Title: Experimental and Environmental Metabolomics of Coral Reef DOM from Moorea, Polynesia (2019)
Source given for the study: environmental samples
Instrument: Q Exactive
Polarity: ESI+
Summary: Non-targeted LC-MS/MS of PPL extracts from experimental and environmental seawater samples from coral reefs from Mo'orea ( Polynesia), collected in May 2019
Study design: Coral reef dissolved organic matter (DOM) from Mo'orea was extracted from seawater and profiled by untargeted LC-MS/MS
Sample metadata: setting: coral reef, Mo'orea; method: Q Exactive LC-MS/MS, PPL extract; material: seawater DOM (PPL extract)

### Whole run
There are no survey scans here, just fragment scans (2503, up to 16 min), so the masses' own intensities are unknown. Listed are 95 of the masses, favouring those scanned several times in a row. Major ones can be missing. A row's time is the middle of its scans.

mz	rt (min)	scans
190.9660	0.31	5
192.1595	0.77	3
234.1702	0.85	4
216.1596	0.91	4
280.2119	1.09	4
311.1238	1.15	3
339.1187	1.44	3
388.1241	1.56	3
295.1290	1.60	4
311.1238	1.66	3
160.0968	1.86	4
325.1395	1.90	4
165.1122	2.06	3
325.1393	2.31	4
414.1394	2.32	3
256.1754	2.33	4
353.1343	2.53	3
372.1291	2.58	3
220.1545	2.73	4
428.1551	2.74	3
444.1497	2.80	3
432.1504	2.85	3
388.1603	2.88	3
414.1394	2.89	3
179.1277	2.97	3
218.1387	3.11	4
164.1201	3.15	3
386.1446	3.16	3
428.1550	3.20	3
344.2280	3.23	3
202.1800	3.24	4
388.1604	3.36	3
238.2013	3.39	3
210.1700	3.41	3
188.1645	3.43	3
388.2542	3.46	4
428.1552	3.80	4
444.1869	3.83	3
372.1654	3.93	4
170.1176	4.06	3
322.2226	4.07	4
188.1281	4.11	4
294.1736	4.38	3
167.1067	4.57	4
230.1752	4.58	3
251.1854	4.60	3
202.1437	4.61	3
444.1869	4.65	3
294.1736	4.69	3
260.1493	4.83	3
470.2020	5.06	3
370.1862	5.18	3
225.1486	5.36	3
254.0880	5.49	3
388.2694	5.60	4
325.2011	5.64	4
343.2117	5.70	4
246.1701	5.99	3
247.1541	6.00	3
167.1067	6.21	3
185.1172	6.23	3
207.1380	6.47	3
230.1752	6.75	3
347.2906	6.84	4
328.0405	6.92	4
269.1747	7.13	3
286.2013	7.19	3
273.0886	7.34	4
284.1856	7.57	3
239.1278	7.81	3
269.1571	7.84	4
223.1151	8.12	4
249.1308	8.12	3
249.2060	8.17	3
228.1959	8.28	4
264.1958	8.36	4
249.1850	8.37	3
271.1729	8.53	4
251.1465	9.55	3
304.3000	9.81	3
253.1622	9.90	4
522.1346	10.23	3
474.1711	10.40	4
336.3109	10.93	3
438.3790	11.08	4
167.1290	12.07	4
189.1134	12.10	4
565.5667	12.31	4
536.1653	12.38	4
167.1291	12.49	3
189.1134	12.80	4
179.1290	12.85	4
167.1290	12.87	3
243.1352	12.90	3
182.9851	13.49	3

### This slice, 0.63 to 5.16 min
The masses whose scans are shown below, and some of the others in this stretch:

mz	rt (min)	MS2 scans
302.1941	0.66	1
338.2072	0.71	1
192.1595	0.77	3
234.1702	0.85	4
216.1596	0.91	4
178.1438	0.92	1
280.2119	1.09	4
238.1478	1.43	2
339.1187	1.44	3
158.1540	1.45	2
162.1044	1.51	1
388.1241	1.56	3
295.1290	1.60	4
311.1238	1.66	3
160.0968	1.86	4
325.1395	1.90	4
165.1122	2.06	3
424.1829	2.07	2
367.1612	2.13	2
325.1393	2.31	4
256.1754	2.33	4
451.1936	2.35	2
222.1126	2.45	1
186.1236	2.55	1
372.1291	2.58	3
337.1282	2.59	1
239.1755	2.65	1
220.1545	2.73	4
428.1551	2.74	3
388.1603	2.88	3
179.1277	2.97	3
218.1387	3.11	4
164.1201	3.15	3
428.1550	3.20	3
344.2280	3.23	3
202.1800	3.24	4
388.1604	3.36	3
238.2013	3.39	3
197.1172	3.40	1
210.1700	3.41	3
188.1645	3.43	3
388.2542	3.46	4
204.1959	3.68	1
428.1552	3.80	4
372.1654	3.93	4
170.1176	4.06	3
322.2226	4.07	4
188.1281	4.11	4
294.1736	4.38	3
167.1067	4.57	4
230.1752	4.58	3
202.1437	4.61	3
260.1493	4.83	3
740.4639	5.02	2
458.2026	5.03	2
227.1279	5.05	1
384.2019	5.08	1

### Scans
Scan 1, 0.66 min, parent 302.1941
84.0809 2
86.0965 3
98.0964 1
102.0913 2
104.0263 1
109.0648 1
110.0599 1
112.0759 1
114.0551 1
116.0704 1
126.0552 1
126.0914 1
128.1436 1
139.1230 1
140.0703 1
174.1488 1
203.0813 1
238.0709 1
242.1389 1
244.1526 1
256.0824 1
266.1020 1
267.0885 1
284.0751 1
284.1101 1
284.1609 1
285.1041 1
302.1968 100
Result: By mass alone: 174.1488 C9H20NO2+, 140.0703 C7H10NO2+, 139.1230 C8H15N2+, 128.1436 C8H18N+, 116.0704 C5H10NO2+, 110.0599 C6H8NO+, 102.0913 C5H12NO+, 98.0964 C6H12N+, 86.0965 C5H12N+, 84.0809 C5H10N+. Possible markers: 86.0965 (leucine or isoleucine immonium), 84.0809 (lysine or pipecolate immonium).

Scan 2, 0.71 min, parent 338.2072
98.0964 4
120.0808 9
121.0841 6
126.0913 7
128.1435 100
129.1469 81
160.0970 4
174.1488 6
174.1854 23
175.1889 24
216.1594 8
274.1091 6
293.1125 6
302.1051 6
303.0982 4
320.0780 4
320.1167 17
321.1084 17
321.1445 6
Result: By mass alone: 174.1854 C10H24NO+, 174.1488 C9H20NO2+, 128.1435 C8H18N+, 126.0913 C7H12NO+, 120.0808 C8H10N+.

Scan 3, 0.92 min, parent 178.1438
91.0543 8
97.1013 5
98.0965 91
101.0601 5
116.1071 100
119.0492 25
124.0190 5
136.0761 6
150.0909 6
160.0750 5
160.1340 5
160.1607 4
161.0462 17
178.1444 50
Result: Ion C8H20NO3+, likely [M+H]+ of C8H19NO3; structure open.
Annotated peaks:
  m/z 91.0543 C7H7+
  m/z 97.1013 C7H13+
  m/z 98.0965 C6H12N+
  m/z 101.0601 C5H9O2+
  m/z 116.1071 C6H14NO+
  m/z 160.1340 C8H18NO2+
  m/z 178.1444 C8H20NO3+ precursor

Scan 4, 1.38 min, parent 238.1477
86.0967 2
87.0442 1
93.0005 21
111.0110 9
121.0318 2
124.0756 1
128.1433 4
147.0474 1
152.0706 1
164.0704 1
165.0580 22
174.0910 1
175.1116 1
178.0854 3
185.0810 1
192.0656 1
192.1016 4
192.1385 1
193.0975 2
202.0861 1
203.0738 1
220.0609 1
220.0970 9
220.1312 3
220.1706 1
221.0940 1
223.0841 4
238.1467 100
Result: Reads as calcium adduct ion (CaC12H24NO+).

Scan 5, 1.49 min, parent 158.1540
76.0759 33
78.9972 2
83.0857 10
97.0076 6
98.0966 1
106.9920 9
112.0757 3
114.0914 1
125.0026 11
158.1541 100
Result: Ion C9H20NO+, likely [M+H]+ of C9H19NO; structure open.
Annotated peaks:
  m/z 76.0759 C3H10NO+
  m/z 83.0857 C6H11+
  m/z 98.0966 C6H12N+
  m/z 114.0914 C6H12NO+
  m/z 158.1541 C9H20NO+ precursor

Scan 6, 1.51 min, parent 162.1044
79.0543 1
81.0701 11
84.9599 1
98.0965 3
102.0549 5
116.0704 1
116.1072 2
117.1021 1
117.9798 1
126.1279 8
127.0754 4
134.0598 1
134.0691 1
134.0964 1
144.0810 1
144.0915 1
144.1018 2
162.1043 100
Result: Ion C8H17ClN+, likely [M+H]+ of C8H16ClN; structure open.
Annotated peaks:
  m/z 81.0701 C6H9+
  m/z 98.0965 C6H12N+
  m/z 126.1279 C8H16N+
  m/z 162.1043 C8H17ClN+ precursor

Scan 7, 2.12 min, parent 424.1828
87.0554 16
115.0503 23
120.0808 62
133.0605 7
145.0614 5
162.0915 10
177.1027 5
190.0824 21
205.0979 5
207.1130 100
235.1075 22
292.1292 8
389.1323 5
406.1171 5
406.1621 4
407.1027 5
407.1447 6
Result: Ion C18H26N5O7+, likely [M+H]+ of C18H25N5O7; structure open. Class: Polypeptides.
Chance of each structure for C18H25N5O7 [M+H]+:
  NC(CO)C(=O)NC(Cc1ccccc1)C(=O)NCC(=O)NCC(=O)NCC(=O)O (in silico), p=0.17
  something else, p=0.83
Annotated peaks:
  m/z 87.0554 C3H7N2O+
  m/z 115.0503 C4H7N2O2+
  m/z 120.0808 C8H10N+
  m/z 133.0605 C4H9N2O3+
  m/z 145.0614 C5H9N2O3+
  m/z 162.0915 C10H12NO+
  m/z 177.1027 C10H13N2O+
  m/z 190.0824 C6H12N3O4+
  m/z 205.0979 C11H13N2O2+
  m/z 207.1130 C11H15N2O2+
  m/z 235.1075 C12H15N2O3+
  m/z 292.1292 C14H18N3O4+

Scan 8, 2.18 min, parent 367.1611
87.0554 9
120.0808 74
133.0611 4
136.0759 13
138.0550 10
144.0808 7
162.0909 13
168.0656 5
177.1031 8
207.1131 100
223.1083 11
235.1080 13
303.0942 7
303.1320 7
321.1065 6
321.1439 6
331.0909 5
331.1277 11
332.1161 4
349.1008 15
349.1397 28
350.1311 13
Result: Ion C16H23N4O6+, likely [M+H]+ of C16H22N4O6; structure open.
Annotated peaks:
  m/z 87.0554 C3H7N2O+
  m/z 120.0808 C8H10N+
  m/z 133.0611 C4H9N2O3+
  m/z 136.0759 C8H10NO+
  m/z 138.0550 C7H8NO2+
  m/z 144.0808 C10H10N+
  m/z 162.0909 C10H12NO+
  m/z 168.0656 C8H10NO3+
  m/z 177.1031 C10H13N2O+
  m/z 207.1131 C11H15N2O2+
  m/z 223.1083 C11H15N2O3+
  m/z 235.1080 C12H15N2O3+

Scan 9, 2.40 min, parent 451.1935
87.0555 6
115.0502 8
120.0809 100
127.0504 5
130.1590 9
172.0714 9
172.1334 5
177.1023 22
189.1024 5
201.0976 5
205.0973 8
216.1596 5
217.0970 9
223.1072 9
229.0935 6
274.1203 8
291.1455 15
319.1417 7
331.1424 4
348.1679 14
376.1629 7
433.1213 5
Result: Ion C19H27N6O7+, likely [M+H]+ of C19H26N6O7; structure open. Class: Polypeptides.
Chance of each structure for C19H26N6O7 [M+H]+:
  NCC(=O)NCC(=O)NCC(=O)NC(Cc1ccccc1)C(=O)NCC(=O)NCC(=O)O, p=0.14
  NC(Cc1ccccc1)C(=O)NCC(=O)NCC(=O)NCC(=O)NCC(=O)NCC(=O)O, p=0.04
  something else, p=0.82
Annotated peaks:
  m/z 87.0555 C3H7N2O+
  m/z 115.0502 C4H7N2O2+
  m/z 120.0809 C8H10N+
  m/z 127.0504 C5H7N2O2+
  m/z 130.1590 C8H20N+
  m/z 172.0714 C6H10N3O3+
  m/z 172.1334 C9H18NO2+
  m/z 177.1023 C10H13N2O+
  m/z 189.1024 C11H13N2O+
  m/z 201.0976 C7H13N4O3+
  m/z 205.0973 C11H13N2O2+
  m/z 216.1596 C11H22NO3+
  m/z 217.0970 C12H13N2O2+
  m/z 223.1072 C11H15N2O3+
  m/z 229.0935 C8H13N4O4+
  m/z 291.1455 C14H19N4O3+

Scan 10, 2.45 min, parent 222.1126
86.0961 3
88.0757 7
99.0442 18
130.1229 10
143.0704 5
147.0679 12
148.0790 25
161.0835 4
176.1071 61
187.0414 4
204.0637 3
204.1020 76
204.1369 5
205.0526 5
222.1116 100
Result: Ion C12H16NO3+, likely [M+H]+ of C12H15NO3; structure open.
Annotated peaks:
  m/z 86.0961 C5H12N+
  m/z 88.0757 C4H10NO+
  m/z 99.0442 C5H7O2+
  m/z 143.0704 C7H11O3+
  m/z 147.0679 C9H9NO+•
  m/z 176.1071 C11H14NO+
  m/z 204.1020 C12H14NO2+
  m/z 222.1116 C12H16NO3+ precursor

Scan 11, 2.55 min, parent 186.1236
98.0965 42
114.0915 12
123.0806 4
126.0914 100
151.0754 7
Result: Ion C8H16N3O2+, likely [M+H]+ of C8H15N3O2; structure open.
Annotated peaks:
  m/z 98.0965 C6H12N+
  m/z 114.0915 C6H12NO+
  m/z 126.0914 C7H12NO+

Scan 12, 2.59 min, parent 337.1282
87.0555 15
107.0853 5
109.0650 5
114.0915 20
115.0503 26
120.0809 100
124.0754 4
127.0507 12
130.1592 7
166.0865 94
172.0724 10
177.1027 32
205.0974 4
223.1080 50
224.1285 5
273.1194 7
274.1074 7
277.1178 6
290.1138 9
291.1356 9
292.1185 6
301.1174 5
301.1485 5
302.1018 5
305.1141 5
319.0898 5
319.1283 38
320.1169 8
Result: By mass alone: 166.0865 C9H12NO2+, 130.1592 C8H20N+, 127.0507 C5H7N2O2+, 120.0809 C8H10N+, 115.0503 C4H7N2O2+, 114.0915 C6H12NO+, 87.0555 C3H7N2O+. Possible markers: 120.0809 (phenylalanine immonium).

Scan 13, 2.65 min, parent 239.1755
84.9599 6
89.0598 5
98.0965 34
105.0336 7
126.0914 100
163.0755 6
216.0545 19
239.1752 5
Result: Composition C13H23N2O2+; not identified further.
Chance of each structure for C13H22N2O2 [M+H]+:
  1-[(2-oxoazepan-1-yl)methyl]azepan-2-one, O=C1CCCCCN1CN1CCCCCC1=O, p=0.23
  something else, p=0.77
Annotated peaks:
  m/z 98.0965 C6H12N+
  m/z 105.0336 C7H5O+
  m/z 126.0914 C7H12NO+
  m/z 239.1752 C13H23N2O2+ precursor

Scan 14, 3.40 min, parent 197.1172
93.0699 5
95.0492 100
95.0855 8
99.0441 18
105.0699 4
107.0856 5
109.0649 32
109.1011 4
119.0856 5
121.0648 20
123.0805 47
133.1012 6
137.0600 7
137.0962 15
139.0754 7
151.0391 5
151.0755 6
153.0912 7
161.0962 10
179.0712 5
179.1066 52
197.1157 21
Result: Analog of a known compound (C=CCc1cc(OC)c(O)cc1C); mass difference +18.0106, +H2O. That gives C11H17O3+. Treat the relationship as a lead only.
Annotated peaks:
  m/z 93.0699 C7H9+
  m/z 95.0492 C6H7O+
  m/z 95.0855 C7H11+
  m/z 105.0699 C8H9+
  m/z 107.0856 C8H11+
  m/z 109.0649 C7H9O+
  m/z 109.1011 C8H13+
  m/z 119.0856 C9H11+
  m/z 121.0648 C8H9O+
  m/z 123.0805 C8H11O+
  m/z 133.1012 C10H13+
  m/z 137.0962 C9H13O+
  m/z 139.0754 C8H11O2+
  m/z 151.0755 C9H11O2+
  m/z 161.0962 C11H13O+
  m/z 179.1066 C11H15O2+
  m/z 197.1157 C11H17O3+ precursor

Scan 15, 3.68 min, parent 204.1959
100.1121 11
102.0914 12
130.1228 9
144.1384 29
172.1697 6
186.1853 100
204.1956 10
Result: Tentative composition C11H26NO2+.
Annotated peaks:
  m/z 100.1121 C6H14N+
  m/z 102.0914 C5H12NO+
  m/z 130.1228 C7H16NO+
  m/z 144.1384 C8H18NO+
  m/z 172.1697 C10H22NO+
  m/z 186.1853 C11H24NO+
  m/z 204.1956 C11H26NO2+ precursor

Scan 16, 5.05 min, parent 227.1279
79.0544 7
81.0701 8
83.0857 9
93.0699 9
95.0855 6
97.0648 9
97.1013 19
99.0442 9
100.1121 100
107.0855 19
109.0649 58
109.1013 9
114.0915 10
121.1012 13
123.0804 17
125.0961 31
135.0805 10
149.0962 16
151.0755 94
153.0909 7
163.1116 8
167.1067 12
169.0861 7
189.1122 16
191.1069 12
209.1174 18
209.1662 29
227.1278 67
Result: Composition C12H19O4+; not identified further.
Annotated peaks:
  m/z 79.0544 C6H7+
  m/z 81.0701 C6H9+
  m/z 83.0857 C6H11+
  m/z 93.0699 C7H9+
  m/z 95.0855 C7H11+
  m/z 97.0648 C6H9O+
  m/z 97.1013 C7H13+
  m/z 99.0442 C5H7O2+
  m/z 107.0855 C8H11+
  m/z 109.0649 C7H9O+
  m/z 109.1013 C8H13+
  m/z 121.1012 C9H13+
  m/z 123.0804 C8H11O+
  m/z 125.0961 C8H13O+
  m/z 135.0805 C9H11O+
  m/z 149.0962 C10H13O+
  m/z 151.0755 C9H11O2+
  m/z 153.0909 C9H13O2+
  m/z 163.1116 C11H15O+
  m/z 167.1067 C10H15O2+
  m/z 169.0861 C9H13O3+
  m/z 189.1122 C9H17O4+
  m/z 191.1069 C12H15O2+
  m/z 209.1174 C12H17O3+
  m/z 227.1278 C12H19O4+ precursor

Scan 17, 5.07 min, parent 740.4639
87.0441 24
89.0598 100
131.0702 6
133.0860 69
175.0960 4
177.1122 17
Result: Likely HO-PEG16-OH, OCCOCCOCCOCCOCCOCCOCCOCCOCCOCCOCCOCCOCCOCCOCCOCCO (C32H66O17, [M+NH4]+).
Chance of each structure for C32H66O17 [M+NH4]+:
  HO-PEG16-OH, OCCOCCOCCOCCOCCOCCOCCOCCOCCOCCOCCOCCOCCOCCOCCOCCO, p=0.82
  something else, p=0.18
Annotated peaks:
  m/z 87.0441 C4H7O2+
  m/z 89.0598 C4H9O2+ (*CCOCCO)
  m/z 131.0702 C6H11O3+
  m/z 133.0860 C6H13O3+ (*CCOCCOCCO)
  m/z 175.0960 C8H15O4+
  m/z 177.1122 C8H17O4+ (*CCOCCOCCOCCO)

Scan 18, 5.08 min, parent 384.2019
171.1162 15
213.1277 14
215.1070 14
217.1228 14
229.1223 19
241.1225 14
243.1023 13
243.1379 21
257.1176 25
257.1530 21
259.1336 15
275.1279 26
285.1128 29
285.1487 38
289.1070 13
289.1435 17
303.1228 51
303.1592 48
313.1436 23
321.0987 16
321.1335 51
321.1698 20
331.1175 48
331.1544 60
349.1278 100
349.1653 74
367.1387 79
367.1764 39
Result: Ion C19H30NO7+, likely [M+NH4]+ of C19H26O7; structure open.
Annotated peaks:
  m/z 171.1162 C13H15+
  m/z 217.1228 C14H17O2+
  m/z 241.1225 C16H17O2+
  m/z 243.1379 C16H19O2+
  m/z 257.1176 C16H17O3+
  m/z 257.1530 C17H21O2+
  m/z 259.1336 C16H19O3+
  m/z 275.1279 C16H19O4+
  m/z 285.1128 C17H17O4+
  m/z 285.1487 C18H21O3+
  m/z 289.1070 C16H17O5+
  m/z 289.1435 C17H21O4+
  m/z 303.1228 C17H19O5+
  m/z 303.1592 C18H23O4+
  m/z 313.1436 C19H21O4+
  m/z 321.1335 C17H21O6+
  m/z 321.1698 C18H25O5+
  m/z 331.1544 C19H23O5+
  m/z 349.1653 C19H25O6+
  m/z 367.1764 C19H27O7+

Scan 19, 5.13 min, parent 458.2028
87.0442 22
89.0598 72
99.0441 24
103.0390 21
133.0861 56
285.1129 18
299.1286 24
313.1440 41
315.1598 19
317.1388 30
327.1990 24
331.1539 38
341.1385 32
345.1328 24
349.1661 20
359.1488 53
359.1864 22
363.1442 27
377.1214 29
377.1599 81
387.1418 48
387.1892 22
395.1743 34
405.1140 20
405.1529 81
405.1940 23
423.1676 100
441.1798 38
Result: Composition C21H32NO10+; not identified further.
Annotated peaks:
  m/z 87.0442 C4H7O2+
  m/z 89.0598 C4H9O2+
  m/z 99.0441 C5H7O2+
  m/z 103.0390 C4H7O3+
  m/z 133.0861 C6H13O3+
  m/z 299.1286 C18H19O4+
  m/z 313.1440 C19H21O4+
  m/z 315.1598 C19H23O4+
  m/z 317.1388 C18H21O5+
  m/z 331.1539 C19H23O5+
  m/z 341.1385 C20H21O5+
  m/z 345.1328 C19H21O6+
  m/z 359.1488 C20H23O6+
  m/z 363.1442 C19H23O7+
  m/z 377.1599 C20H25O7+
  m/z 387.1892 C18H29NO8+•

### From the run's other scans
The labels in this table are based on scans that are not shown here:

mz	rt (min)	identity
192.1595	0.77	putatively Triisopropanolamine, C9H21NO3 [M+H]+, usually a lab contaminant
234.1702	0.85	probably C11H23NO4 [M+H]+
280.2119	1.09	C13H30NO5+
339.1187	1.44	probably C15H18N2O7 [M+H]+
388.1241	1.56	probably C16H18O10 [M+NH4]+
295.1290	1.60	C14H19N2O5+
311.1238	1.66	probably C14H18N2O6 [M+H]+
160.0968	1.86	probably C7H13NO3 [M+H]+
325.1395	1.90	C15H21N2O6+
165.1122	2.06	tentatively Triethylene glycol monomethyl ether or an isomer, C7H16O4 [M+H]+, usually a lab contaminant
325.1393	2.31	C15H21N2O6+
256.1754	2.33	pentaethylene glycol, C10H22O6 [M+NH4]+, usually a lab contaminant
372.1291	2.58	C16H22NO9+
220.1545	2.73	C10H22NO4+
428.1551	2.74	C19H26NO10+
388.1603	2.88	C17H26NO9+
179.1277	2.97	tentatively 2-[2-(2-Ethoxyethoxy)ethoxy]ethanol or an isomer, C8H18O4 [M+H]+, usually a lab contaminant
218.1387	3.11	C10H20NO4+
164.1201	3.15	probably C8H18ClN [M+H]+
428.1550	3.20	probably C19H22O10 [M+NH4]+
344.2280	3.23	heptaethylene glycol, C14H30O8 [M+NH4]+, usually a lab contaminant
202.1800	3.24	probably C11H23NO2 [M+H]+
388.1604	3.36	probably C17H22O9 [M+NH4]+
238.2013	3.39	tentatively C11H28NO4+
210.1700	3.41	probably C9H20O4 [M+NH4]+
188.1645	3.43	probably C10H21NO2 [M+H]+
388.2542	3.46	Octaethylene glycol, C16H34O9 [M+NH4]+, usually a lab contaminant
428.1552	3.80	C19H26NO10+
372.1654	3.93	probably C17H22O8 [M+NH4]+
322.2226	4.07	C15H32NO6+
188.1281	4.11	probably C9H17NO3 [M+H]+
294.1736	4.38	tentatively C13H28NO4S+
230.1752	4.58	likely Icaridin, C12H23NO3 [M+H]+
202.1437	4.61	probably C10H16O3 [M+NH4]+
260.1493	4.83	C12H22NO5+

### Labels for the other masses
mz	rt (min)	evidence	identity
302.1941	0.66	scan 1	unassigned
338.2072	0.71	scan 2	unassigned
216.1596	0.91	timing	probably [M+H-H2O]+ of the molecule that gives 234.1702 (C11H23NO4)
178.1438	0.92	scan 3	probably C8H19NO3 [M+H]+
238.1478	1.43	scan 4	probably a calcium adduct ion
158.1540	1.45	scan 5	probably C9H19NO [M+H]+
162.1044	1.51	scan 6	probably C8H16ClN [M+H]+
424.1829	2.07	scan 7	probably C18H25N5O7 [M+H]+
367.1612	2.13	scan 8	probably C16H22N4O6 [M+H]+
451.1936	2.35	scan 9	probably C19H26N6O7 [M+H]+
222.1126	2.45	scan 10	probably C12H15NO3 [M+H]+
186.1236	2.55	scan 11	probably C8H15N3O2 [M+H]+
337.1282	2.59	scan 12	unassigned
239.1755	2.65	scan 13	C13H23N2O2+
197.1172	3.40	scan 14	C11H17O3+
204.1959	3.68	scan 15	tentatively C11H26NO2+
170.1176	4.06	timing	probably [M+H-H2O]+ of the molecule that gives 188.1281 (C9H17NO3)
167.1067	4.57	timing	probably [M+H-H2O]+ of the molecule that gives 202.1437 (C10H16O3)
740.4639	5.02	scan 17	likely HO-PEG16-OH, C32H66O17 [M+NH4]+, usually a lab contaminant
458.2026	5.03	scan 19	C21H32NO10+
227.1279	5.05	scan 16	C12H19O4+
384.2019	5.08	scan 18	probably C19H26O7 [M+NH4]+

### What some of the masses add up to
- At 0.85 min, 2 masses probably come from one molecule, C11H23NO4: 234.1702 [M+H]+ and 216.1596 [M+H-H2O]+.
- At 4.11 min, 2 masses probably come from one molecule, C9H17NO3: 188.1281 [M+H]+ and 170.1176 [M+H-H2O]+.
- At 4.61 min, 2 masses probably come from one molecule, C10H16O3: 202.1437 [M+NH4]+ and 167.1067 [M+H-H2O]+.